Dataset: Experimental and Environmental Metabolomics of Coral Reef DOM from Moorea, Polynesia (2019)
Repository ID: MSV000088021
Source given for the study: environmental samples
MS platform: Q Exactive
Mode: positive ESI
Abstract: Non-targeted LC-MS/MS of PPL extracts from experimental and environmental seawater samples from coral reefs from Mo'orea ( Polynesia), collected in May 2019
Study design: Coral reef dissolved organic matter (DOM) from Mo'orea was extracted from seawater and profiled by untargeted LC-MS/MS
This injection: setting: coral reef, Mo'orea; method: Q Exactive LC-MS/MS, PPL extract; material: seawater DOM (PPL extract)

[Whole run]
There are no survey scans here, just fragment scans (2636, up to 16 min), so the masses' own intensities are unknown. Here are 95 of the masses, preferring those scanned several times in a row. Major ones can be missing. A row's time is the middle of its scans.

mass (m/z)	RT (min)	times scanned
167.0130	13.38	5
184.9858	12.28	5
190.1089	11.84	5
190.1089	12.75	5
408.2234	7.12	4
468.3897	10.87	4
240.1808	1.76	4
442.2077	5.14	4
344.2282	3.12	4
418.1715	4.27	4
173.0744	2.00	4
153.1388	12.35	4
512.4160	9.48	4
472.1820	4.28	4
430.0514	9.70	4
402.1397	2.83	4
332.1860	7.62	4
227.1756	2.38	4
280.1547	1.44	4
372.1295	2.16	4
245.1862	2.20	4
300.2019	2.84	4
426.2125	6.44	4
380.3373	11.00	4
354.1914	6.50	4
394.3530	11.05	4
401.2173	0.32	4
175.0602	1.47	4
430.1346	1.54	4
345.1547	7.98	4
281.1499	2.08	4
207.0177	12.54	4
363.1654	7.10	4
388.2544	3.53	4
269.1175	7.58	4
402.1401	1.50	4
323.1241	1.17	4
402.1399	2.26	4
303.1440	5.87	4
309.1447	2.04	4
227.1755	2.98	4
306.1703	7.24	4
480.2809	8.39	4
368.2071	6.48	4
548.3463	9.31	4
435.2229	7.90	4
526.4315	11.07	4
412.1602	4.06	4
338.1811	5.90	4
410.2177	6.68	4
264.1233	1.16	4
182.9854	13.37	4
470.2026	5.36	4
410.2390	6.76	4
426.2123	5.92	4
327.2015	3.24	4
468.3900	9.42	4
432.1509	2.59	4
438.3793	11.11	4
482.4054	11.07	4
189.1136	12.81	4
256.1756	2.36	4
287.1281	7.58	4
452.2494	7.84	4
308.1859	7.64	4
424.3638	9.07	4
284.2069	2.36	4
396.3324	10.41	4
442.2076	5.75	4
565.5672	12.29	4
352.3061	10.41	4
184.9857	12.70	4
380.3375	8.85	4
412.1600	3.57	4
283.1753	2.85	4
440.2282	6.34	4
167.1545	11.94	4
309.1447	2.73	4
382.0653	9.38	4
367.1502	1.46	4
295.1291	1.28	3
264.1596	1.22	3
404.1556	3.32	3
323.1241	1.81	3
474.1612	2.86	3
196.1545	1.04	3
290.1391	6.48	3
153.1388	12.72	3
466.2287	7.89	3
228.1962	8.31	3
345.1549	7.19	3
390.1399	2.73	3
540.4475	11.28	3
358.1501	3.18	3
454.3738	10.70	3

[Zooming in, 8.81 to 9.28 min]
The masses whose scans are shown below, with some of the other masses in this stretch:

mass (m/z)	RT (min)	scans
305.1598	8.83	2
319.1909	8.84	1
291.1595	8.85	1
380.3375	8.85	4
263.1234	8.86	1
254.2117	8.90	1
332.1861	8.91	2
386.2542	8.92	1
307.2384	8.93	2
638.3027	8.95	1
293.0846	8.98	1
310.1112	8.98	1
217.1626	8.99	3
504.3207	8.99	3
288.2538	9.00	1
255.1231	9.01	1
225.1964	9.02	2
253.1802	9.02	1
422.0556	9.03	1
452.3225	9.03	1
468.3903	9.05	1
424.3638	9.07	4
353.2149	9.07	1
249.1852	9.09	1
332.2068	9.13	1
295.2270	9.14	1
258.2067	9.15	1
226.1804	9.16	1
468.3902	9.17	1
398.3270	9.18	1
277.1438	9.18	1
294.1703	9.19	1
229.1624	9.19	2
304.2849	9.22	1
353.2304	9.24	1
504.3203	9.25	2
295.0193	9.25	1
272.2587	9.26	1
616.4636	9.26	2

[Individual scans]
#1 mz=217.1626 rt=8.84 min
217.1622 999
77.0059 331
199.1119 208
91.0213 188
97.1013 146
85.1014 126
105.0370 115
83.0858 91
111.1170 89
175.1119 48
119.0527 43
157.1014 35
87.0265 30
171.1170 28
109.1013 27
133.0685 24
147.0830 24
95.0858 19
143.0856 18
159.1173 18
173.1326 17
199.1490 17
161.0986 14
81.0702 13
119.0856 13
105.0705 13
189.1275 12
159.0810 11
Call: Ion C12H25OS+, likely [M+H]+ of C12H24OS; structure open. Confidence 0.91.
Fragment ions:
217.1622 = C12H25OS+ (precursor)
147.0830 = C7H15OS+ loss of C5H10
133.0685 = C6H13OS+ loss of C6H12
119.0527 = C5H11OS+ loss of C7H14
111.1170 = C8H15+
109.1013 = C8H13+
105.0370 = C4H9OS+
97.1013 = C7H13+
95.0858 = C7H11+
91.0213 = C3H7OS+
87.0265 = C4H7S+
85.1014 = C6H13+
83.0858 = C6H11+
77.0059 = C2H5OS+

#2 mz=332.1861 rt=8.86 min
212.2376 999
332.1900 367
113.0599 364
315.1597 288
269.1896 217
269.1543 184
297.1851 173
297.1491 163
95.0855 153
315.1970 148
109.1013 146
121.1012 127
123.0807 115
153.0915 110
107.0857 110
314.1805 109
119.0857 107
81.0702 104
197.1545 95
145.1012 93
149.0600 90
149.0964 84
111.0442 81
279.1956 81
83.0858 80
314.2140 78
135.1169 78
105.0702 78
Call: Ion C19H26NO4+, likely [M+NH4]+ of C19H22O4; structure open. Confidence 0.96.
Fragment ions:
332.1900 = C19H26NO4+ (precursor)
315.1597 = C19H23O4+ loss of NH3
297.1491 = C19H21O3+ loss of H2O + NH3
269.1543 = C18H21O2+ loss of CH5NO2
197.1545 = C12H21O2+
153.0915 = C9H13O2+
149.0964 = C10H13O+
149.0600 = C9H9O2+
145.1012 = C11H13+
135.1169 = C10H15+
123.0807 = C8H11O+
121.1012 = C9H13+
119.0857 = C9H11+
113.0599 = C6H9O2+
111.0442 = C6H7O2+
109.1013 = C8H13+
107.0857 = C8H11+
105.0702 = C8H9+
95.0855 = C7H11+
83.0858 = C6H11+
81.0702 = C6H9+

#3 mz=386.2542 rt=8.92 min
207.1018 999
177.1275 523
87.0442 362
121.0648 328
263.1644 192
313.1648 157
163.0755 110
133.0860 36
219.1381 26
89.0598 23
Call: [M+NH4]+ of C20H32O6, probably Cc1cc(CCC(=O)OCCOCCOCCO)cc(C(C)(C)C)c1O. Confidence 0.80.
Fragment ions:
313.1648 = C16H25O6+ loss of C4H11N
207.1018 = C12H15O3+
177.1275 = C12H17O+
163.0755 = C10H11O2+
121.0648 = C8H9O+
87.0442 = C4H7O2+
Chance of each structure for C20H32O6 [M+NH4]+:
Cc1cc(CCC(=O)OCCOCCOCCO)cc(C(C)(C)C)c1O: 80%
none of these: 20%

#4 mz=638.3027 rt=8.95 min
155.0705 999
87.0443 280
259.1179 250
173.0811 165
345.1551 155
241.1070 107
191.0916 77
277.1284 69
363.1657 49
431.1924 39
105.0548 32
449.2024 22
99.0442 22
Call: [M+NH4]+ of C28H44O15, probably CC(O)CC(=O)OC(C)CC(=O)OC(C)CC(=O)OC(C)CC(=O)OC(C)CC(=O)OC(C)CC(=O)OC(C)CC(=O)O. Confidence 0.75. Class: Carboxylic acids and derivatives.
Fragment ions:
363.1657 = C16H27O9+
345.1551 = C16H25O8+
277.1284 = C12H21O7+
259.1179 = C12H19O6+
241.1070 = C12H17O5+
191.0916 = C8H15O5+
173.0811 = C8H13O4+
155.0705 = C8H11O3+
87.0443 = C4H7O2+
Chance of each structure for C28H44O15 [M+NH4]+:
CC(O)CC(=O)OC(C)CC(=O)OC(C)CC(=O)OC(C)CC(=O)OC(C)CC(=O)OC(C)CC(=O)OC(C)CC(=O)O: 75%
none of these: 25%

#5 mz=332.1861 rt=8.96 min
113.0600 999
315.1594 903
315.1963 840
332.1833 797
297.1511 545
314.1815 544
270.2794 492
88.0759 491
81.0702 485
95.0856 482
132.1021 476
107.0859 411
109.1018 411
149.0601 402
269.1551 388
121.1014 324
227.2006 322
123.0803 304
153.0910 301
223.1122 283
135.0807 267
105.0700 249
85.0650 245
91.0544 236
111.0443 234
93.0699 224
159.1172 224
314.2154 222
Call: The ion is C19H26NO4+. Confidence 0.99.
Fragment ions:
332.1833 = C19H26NO4+ (precursor)
315.1594 = C19H23O4+ loss of NH3
223.1122 = C16H15O+
159.1172 = C12H15+
153.0910 = C9H13O2+
149.0601 = C9H9O2+
135.0807 = C9H11O+
123.0803 = C8H11O+
121.1014 = C9H13+
113.0600 = C6H9O2+
111.0443 = C6H7O2+
109.1018 = C8H13+
107.0859 = C8H11+
105.0700 = C8H9+
95.0856 = C7H11+
93.0699 = C7H9+
91.0544 = C7H7+
85.0650 = C5H9O+
81.0702 = C6H9+

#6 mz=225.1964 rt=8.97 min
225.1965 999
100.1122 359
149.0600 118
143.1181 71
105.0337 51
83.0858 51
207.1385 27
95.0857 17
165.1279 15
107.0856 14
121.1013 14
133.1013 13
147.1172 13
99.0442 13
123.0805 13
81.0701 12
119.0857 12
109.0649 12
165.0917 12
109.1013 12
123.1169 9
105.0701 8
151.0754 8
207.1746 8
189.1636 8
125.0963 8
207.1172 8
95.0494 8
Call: [M+H]+ of C13H24N2O; a weak lead is Dicyclohexylurea, O=C(NC1CCCCC1)NC1CCCCC1 or something close to it. Confidence 0.69.
Fragment ions:
225.1965 = C13H25N2O+ (precursor)
165.1279 = C11H17O+ loss of C2H8N2
143.1181 = C7H15N2O+ loss of C6H10
105.0337 = C7H5O+
100.1122 = C6H14N+
95.0857 = C7H11+
83.0858 = C6H11+
Chance of each structure for C13H24N2O [M+H]+:
Dicyclohexylurea, O=C(NC1CCCCC1)NC1CCCCC1: 23%
none of these: 77%

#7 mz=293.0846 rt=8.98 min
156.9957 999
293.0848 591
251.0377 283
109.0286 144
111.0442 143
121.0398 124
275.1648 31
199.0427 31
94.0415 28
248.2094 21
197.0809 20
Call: Tentatively 4-((4-Isopropoxyphenyl)sulfonyl)phenol, CC(C)Oc1ccc(S(=O)(=O)c2ccc(O)cc2)cc1 (C15H16O4S, [M+H]+). Confidence 0.53. Class: Benzene and substituted derivatives.
Fragment ions:
293.0848 = C15H17O4S+ (precursor)
251.0377 = C12H11O4S+ loss of C3H6
156.9957 = C6H5O3S+
111.0442 = C6H7O2+
109.0286 = C6H5O2+
Chance of each structure for C15H16O4S [M+H]+:
4-((4-Isopropoxyphenyl)sulfonyl)phenol, CC(C)Oc1ccc(S(=O)(=O)c2ccc(O)cc2)cc1: 53%
none of these: 47%

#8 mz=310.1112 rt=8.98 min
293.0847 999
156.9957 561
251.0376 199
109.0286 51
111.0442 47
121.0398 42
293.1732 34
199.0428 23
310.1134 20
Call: Elutes with scan 7, and the two masses fit one molecule, C15H16O4S, as [M+H]+ there and [M+NH4]+ here. Tentatively 4-((4-Isopropoxyphenyl)sulfonyl)phenol, CC(C)Oc1ccc(S(=O)(=O)c2ccc(O)cc2)cc1 (C15H16O4S, [M+NH4]+). Confidence 0.60. Class: Benzene and substituted derivatives.
Fragment ions:
310.1134 = C15H20NO4S+ (precursor)
293.0847 = C15H17O4S+ loss of NH3
251.0376 = C12H11O4S+ loss of C3H9N
156.9957 = C6H5O3S+
111.0442 = C6H7O2+
109.0286 = C6H5O2+
Chance of each structure for C15H16O4S [M+NH4]+:
4-((4-Isopropoxyphenyl)sulfonyl)phenol, CC(C)Oc1ccc(S(=O)(=O)c2ccc(O)cc2)cc1: 60%
none of these: 40%

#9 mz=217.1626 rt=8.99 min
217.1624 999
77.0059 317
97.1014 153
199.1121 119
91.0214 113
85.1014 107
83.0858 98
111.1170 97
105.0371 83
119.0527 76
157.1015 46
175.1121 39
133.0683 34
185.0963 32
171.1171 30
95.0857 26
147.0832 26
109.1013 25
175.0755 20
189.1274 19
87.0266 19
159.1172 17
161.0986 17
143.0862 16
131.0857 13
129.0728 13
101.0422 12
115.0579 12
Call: Ion C12H25OS+, likely [M+H]+ of C12H24OS; structure open. This scan alone may not settle the call. Confidence 0.82.
Fragment ions:
217.1624 = C12H25OS+ (precursor)
147.0832 = C7H15OS+ loss of C5H10
133.0683 = C6H13OS+ loss of C6H12
129.0728 = C7H13S+ loss of C5H12O
119.0527 = C5H11OS+ loss of C7H14
111.1170 = C8H15+
109.1013 = C8H13+
105.0371 = C4H9OS+
97.1014 = C7H13+
95.0857 = C7H11+
91.0214 = C3H7OS+
87.0266 = C4H7S+
85.1014 = C6H13+
83.0858 = C6H11+
77.0059 = C2H5OS+

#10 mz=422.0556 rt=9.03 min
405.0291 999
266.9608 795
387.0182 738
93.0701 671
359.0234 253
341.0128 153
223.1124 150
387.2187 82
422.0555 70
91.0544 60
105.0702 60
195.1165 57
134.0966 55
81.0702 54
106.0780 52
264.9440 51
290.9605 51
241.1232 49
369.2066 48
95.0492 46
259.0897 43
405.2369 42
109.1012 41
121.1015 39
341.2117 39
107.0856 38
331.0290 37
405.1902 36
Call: Losses from the precursor: NH3 to 405.0291, H2O + NH3 to 387.0182. Fragments with one fitting formula: 134.0966 C9H12N+, 105.0702 C8H9+, 93.0701 C7H9+, 91.0544 C7H7+, 81.0702 C6H9+. Formula candidates: C20H18Cl2NO5+ 0.36.

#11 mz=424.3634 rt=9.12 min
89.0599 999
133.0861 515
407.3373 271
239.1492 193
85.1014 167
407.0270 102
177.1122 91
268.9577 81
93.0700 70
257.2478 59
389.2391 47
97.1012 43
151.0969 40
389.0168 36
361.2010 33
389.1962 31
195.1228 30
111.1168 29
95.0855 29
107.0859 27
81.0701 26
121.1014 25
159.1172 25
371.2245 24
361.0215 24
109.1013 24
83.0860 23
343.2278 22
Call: Likely Laureth-5, CCCCCCCCCCCCOCCOCCOCCOCCOCCO or a close isomer (C22H46O6, [M+NH4]+). Confidence 0.80. Class: Organooxygen compounds.
Fragment ions:
407.3373 = C22H47O6+ loss of NH3
239.1492 = C10H23O6+
97.1012 = C7H13+
93.0700 = C7H9+
85.1014 = C6H13+

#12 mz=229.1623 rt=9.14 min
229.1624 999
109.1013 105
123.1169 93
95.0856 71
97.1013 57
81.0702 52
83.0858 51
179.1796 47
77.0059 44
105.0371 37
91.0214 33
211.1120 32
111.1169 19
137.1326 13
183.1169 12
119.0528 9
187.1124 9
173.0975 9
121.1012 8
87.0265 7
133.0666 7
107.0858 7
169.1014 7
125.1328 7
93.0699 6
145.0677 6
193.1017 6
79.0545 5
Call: Ion C13H25OS+, likely [M+H]+ of C13H24OS; structure open. Confidence 0.90.
Fragment ions:
229.1624 = C13H25OS+ (precursor)
179.1796 = C13H23+ loss of H2OS
145.0677 = C7H13OS+ loss of C6H12
137.1326 = C10H17+ loss of C3H8OS
125.1328 = C9H17+
123.1169 = C9H15+
121.1012 = C9H13+
119.0528 = C5H11OS+
111.1169 = C8H15+
109.1013 = C8H13+
107.0858 = C8H11+
105.0371 = C4H9OS+
97.1013 = C7H13+
95.0856 = C7H11+
93.0699 = C7H9+
91.0214 = C3H7OS+
87.0265 = C4H7S+
83.0858 = C6H11+
81.0702 = C6H9+
79.0545 = C6H7+
77.0059 = C2H5OS+

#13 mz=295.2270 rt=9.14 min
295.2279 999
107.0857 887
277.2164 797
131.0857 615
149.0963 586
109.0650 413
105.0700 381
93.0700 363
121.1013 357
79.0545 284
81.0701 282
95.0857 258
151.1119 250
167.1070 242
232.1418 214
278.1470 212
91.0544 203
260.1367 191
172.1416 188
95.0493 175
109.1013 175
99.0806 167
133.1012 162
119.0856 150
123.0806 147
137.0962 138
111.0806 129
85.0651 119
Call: The ion is C18H31O3+. Confidence 1.00.
Fragment ions:
295.2279 = C18H31O3+ (precursor)
277.2164 = C18H29O2+ loss of H2O
167.1070 = C10H15O2+
151.1119 = C10H15O+
149.0963 = C10H13O+
137.0962 = C9H13O+
133.1012 = C10H13+
131.0857 = C10H11+
123.0806 = C8H11O+
121.1013 = C9H13+
119.0856 = C9H11+
111.0806 = C7H11O+
109.1013 = C8H13+
109.0650 = C7H9O+
107.0857 = C8H11+
105.0700 = C8H9+
99.0806 = C6H11O+
95.0857 = C7H11+
95.0493 = C6H7O+
93.0700 = C7H9+
91.0544 = C7H7+
85.0651 = C5H9O+
81.0701 = C6H9+
79.0545 = C6H7+

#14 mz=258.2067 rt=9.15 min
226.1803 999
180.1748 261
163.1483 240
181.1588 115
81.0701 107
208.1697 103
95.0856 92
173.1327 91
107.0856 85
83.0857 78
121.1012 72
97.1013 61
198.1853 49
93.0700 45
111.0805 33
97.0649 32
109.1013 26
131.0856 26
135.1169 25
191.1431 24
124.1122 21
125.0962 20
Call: Ion C14H28NO3+, likely [M+H]+ of C14H27NO3; structure open. Confidence 0.99.
Fragment ions:
226.1803 = C13H24NO2+ loss of CH4O
208.1697 = C13H22NO+
198.1853 = C12H24NO+ loss of C2H4O2
181.1588 = C12H21O+ loss of C2H7NO2
180.1748 = C12H22N+ loss of C2H6O3
173.1327 = C13H17+
163.1483 = C12H19+
121.1012 = C9H13+
107.0856 = C8H11+
97.1013 = C7H13+
95.0856 = C7H11+
93.0700 = C7H9+
83.0857 = C6H11+
81.0701 = C6H9+
Chance of each structure for C14H27NO3 [M+H]+:
COC(=O)CCCCCCCCCCCC(N)=O (in silico): 9%
14-amino-14-oxotetradecanoic acid, NC(=O)CCCCCCCCCCCCC(=O)O (in silico): 3%
none of these: 88%

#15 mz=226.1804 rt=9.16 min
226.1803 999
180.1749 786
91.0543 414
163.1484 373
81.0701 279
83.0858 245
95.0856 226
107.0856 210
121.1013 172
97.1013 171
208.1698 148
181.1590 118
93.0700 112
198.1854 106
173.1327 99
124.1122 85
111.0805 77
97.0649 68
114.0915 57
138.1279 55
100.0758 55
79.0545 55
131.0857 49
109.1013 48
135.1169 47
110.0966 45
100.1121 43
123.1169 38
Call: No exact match. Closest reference: Brassylic acid, O=C(O)CCCCCCCCCCCC(=O)O ([M+H-H2O]+ 227.1642), shifted by -0.9840 (+HN -O). Ion formula C13H24NO2+. Likely change: O replaced by NH (such as acid to amide). The formula is firmer than the structure.
Fragment ions:
226.1803 = C13H24NO2+ (precursor)
208.1698 = C13H22NO+ loss of H2O
181.1590 = C12H21O+ loss of CH3NO
180.1749 = C12H22N+ loss of CH2O2
173.1327 = C13H17+ loss of 2 H2O + NH3
163.1484 = C12H19+ loss of CH5NO2
138.1279 = C9H16N+ loss of C4H8O2
135.1169 = C10H15+ loss of C3H9NO2
131.0857 = C10H11+
124.1122 = C8H14N+
123.1169 = C9H15+
121.1013 = C9H13+
114.0915 = C6H12NO+
111.0805 = C7H11O+
110.0966 = C7H12N+
109.1013 = C8H13+
107.0856 = C8H11+
100.0758 = C5H10NO+
97.1013 = C7H13+
97.0649 = C6H9O+
95.0856 = C7H11+
93.0700 = C7H9+
91.0543 = C7H7+
83.0858 = C6H11+
81.0701 = C6H9+
79.0545 = C6H7+

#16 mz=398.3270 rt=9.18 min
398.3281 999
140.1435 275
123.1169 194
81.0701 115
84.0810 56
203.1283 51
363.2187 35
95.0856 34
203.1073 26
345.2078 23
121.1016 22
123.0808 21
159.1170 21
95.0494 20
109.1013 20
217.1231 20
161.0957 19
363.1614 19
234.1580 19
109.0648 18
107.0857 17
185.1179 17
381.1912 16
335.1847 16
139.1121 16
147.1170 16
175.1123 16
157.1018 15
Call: The ion is C23H44NO4+. Confidence 1.00. Class: Fatty Acyls.
Fragment ions:
398.3281 = C23H44NO4+ (precursor)
217.1231 = C14H17O2+
203.1283 = C10H19O4+
203.1073 = C13H15O2+
185.1179 = C10H17O3+
175.1123 = C12H15O+
161.0957 = C11H13O+
159.1170 = C12H15+
157.1018 = C12H13+
147.1170 = C11H15+
140.1435 = C9H18N+
139.1121 = C9H15O+
123.1169 = C9H15+
123.0808 = C8H11O+
121.1016 = C9H13+
109.1013 = C8H13+
109.0648 = C7H9O+
107.0857 = C8H11+
95.0856 = C7H11+
95.0494 = C6H7O+
84.0810 = C5H10N+
81.0701 = C6H9+

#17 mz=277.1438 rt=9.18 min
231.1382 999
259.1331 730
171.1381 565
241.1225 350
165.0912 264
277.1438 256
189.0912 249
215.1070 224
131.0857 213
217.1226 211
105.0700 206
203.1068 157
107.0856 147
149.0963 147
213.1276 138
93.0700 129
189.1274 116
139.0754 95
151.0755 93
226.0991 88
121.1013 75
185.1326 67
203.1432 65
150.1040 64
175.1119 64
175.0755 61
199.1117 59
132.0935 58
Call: The ion is C16H21O4+. Confidence 0.99.
Fragment ions:
277.1438 = C16H21O4+ (precursor)
259.1331 = C16H19O3+ loss of H2O
241.1225 = C16H17O2+ loss of 2 H2O
231.1382 = C15H19O2+ loss of CH2O2
217.1226 = C14H17O2+ loss of C2H4O2
215.1070 = C14H15O2+ loss of C2H6O2
213.1276 = C15H17O+ loss of CH2O2 + H2O
203.1432 = C14H19O+ loss of C2H2O3
203.1068 = C13H15O2+ loss of C3H6O2
199.1117 = C14H15O+ loss of C2H6O3
189.1274 = C13H17O+ loss of C3H4O3
189.0912 = C12H13O2+ loss of C4H8O2
185.1326 = C14H17+ loss of C2H4O4
175.1119 = C12H15O+
175.0755 = C11H11O2+
165.0912 = C10H13O2+
151.0755 = C9H11O2+
149.0963 = C10H13O+
139.0754 = C8H11O2+
131.0857 = C10H11+
121.1013 = C9H13+
107.0856 = C8H11+
105.0700 = C8H9+
93.0700 = C7H9+

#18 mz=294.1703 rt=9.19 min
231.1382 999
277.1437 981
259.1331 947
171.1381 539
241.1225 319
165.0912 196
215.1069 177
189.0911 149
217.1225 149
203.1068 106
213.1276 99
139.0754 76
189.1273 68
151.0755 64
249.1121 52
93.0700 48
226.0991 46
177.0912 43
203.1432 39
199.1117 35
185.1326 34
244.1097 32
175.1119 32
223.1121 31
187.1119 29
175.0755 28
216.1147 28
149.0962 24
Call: Ion C16H24NO4+, likely [M+NH4]+ of C16H20O4; structure open. Confidence 0.99.
Fragment ions:
277.1437 = C16H21O4+ loss of NH3
259.1331 = C16H19O3+ loss of H2O + NH3
249.1121 = C14H17O4+ loss of C2H7N
241.1225 = C16H17O2+ loss of 2 H2O + NH3
231.1382 = C15H19O2+ loss of CH5NO2
217.1225 = C14H17O2+ loss of C2H7NO2
215.1069 = C14H15O2+
213.1276 = C15H17O+
203.1068 = C13H15O2+ loss of C3H9NO2
189.1273 = C13H17O+
189.0911 = C12H13O2+
177.0912 = C11H13O2+
171.1381 = C10H19O2+
165.0912 = C10H13O2+
151.0755 = C9H11O2+
139.0754 = C8H11O2+
93.0700 = C7H9+
Chance of each structure for C16H20O4 [M+NH4]+:
CC1=C(C)C(=O)C(CCC2(C)CCC(=O)O2)=C(C)C1=O: 24%
CC(=CCC1=C(C)C(=O)C(C)=C(C)C1=O)CCC(=O)O: 16%
none of these: 60%

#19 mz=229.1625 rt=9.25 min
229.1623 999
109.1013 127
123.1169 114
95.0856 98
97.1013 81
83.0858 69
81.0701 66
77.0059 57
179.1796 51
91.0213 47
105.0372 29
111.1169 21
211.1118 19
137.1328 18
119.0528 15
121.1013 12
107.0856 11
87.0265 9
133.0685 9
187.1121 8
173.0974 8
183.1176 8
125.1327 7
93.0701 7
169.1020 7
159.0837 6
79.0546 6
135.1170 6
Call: Ion C13H25OS+, likely [M+H]+ of C13H24OS; structure open. Confidence 0.91.
Fragment ions:
229.1623 = C13H25OS+ (precursor)
179.1796 = C13H23+ loss of H2OS
159.0837 = C8H15OS+ loss of C5H10
137.1328 = C10H17+ loss of C3H8OS
135.1170 = C10H15+
133.0685 = C6H13OS+ loss of C7H12
125.1327 = C9H17+
123.1169 = C9H15+
121.1013 = C9H13+
119.0528 = C5H11OS+
111.1169 = C8H15+
109.1013 = C8H13+
107.0856 = C8H11+
105.0372 = C4H9OS+
97.1013 = C7H13+
95.0856 = C7H11+
93.0701 = C7H9+
91.0213 = C3H7OS+
87.0265 = C4H7S+
83.0858 = C6H11+
81.0701 = C6H9+
79.0546 = C6H7+
77.0059 = C2H5OS+

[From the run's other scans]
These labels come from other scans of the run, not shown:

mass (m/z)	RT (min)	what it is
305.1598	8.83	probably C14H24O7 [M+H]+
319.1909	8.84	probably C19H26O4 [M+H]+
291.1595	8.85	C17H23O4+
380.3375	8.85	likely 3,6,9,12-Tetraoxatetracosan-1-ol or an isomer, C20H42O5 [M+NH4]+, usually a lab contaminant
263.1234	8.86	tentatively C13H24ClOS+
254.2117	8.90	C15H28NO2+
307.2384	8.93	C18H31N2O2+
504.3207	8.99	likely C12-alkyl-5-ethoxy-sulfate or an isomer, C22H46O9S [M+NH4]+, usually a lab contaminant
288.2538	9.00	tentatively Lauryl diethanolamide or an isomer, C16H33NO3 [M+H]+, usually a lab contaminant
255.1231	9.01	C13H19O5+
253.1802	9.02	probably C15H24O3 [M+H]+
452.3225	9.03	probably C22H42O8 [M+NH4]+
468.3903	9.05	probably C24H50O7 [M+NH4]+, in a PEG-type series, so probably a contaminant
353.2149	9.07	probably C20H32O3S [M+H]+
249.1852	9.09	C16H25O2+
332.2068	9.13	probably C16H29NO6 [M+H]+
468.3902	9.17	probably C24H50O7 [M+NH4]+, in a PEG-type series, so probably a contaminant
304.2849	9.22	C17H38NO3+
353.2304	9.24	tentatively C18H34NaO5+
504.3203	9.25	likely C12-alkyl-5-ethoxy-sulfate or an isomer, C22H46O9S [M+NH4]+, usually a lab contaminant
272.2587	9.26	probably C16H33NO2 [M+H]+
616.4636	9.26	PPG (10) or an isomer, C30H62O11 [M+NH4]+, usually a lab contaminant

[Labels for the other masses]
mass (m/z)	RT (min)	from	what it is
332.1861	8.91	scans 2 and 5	probably C19H22O4 [M+NH4]+
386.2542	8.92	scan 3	likely Cc1cc(CCC(=O)OCCOCCOCCO)cc(C(C)(C)C)c1O, C20H32O6 [M+NH4]+, usually a lab contaminant
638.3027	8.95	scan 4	likely CC(O)CC(=O)OC(C)CC(=O)OC(C)CC(=O)OC(C)CC(=O)OC(C)CC(=O)OC(C)CC(=O)OC(C)CC(=O)O, C28H44O15 [M+NH4]+, usually a lab contaminant
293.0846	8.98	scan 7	tentatively 4-((4-Isopropoxyphenyl)sulfonyl)phenol, C15H16O4S [M+H]+, usually a lab contaminant
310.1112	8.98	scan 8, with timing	probably [M+NH4]+ of the molecule that gives 293.0846 (tentatively 4-((4-Isopropoxyphenyl)sulfonyl)phenol), usually a lab contaminant
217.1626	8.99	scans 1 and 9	probably C12H24OS [M+H]+
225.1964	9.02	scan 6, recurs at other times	tentatively Dicyclohexylurea or an isomer, C13H24N2O [M+H]+, usually a lab contaminant (perhaps background, or a peak's tail)
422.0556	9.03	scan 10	unlabelled
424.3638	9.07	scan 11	likely Laureth-5 or an isomer, C22H46O6 [M+NH4]+, usually a lab contaminant
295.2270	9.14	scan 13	C18H31O3+
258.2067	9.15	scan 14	probably C14H27NO3 [M+H]+
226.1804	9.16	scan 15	C13H24NO2+
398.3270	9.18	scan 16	C23H44NO4+
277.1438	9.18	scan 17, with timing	probably [M+H]+ of the molecule that gives 294.1703 (C16H20O4)
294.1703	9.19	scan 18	probably C16H20O4 [M+NH4]+
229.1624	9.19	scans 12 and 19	probably C13H24OS [M+H]+
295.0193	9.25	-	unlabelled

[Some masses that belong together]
- At 8.98 min, 2 masses probably come from one molecule, tentatively 4-((4-Isopropoxyphenyl)sulfonyl)phenol (C15H16O4S), usually a lab contaminant: 293.0846 [M+H]+ and 310.1112 [M+NH4]+.
- At 9.19 min, 2 masses probably come from one molecule, C16H20O4: 294.1703 [M+NH4]+ and 277.1438 [M+H]+.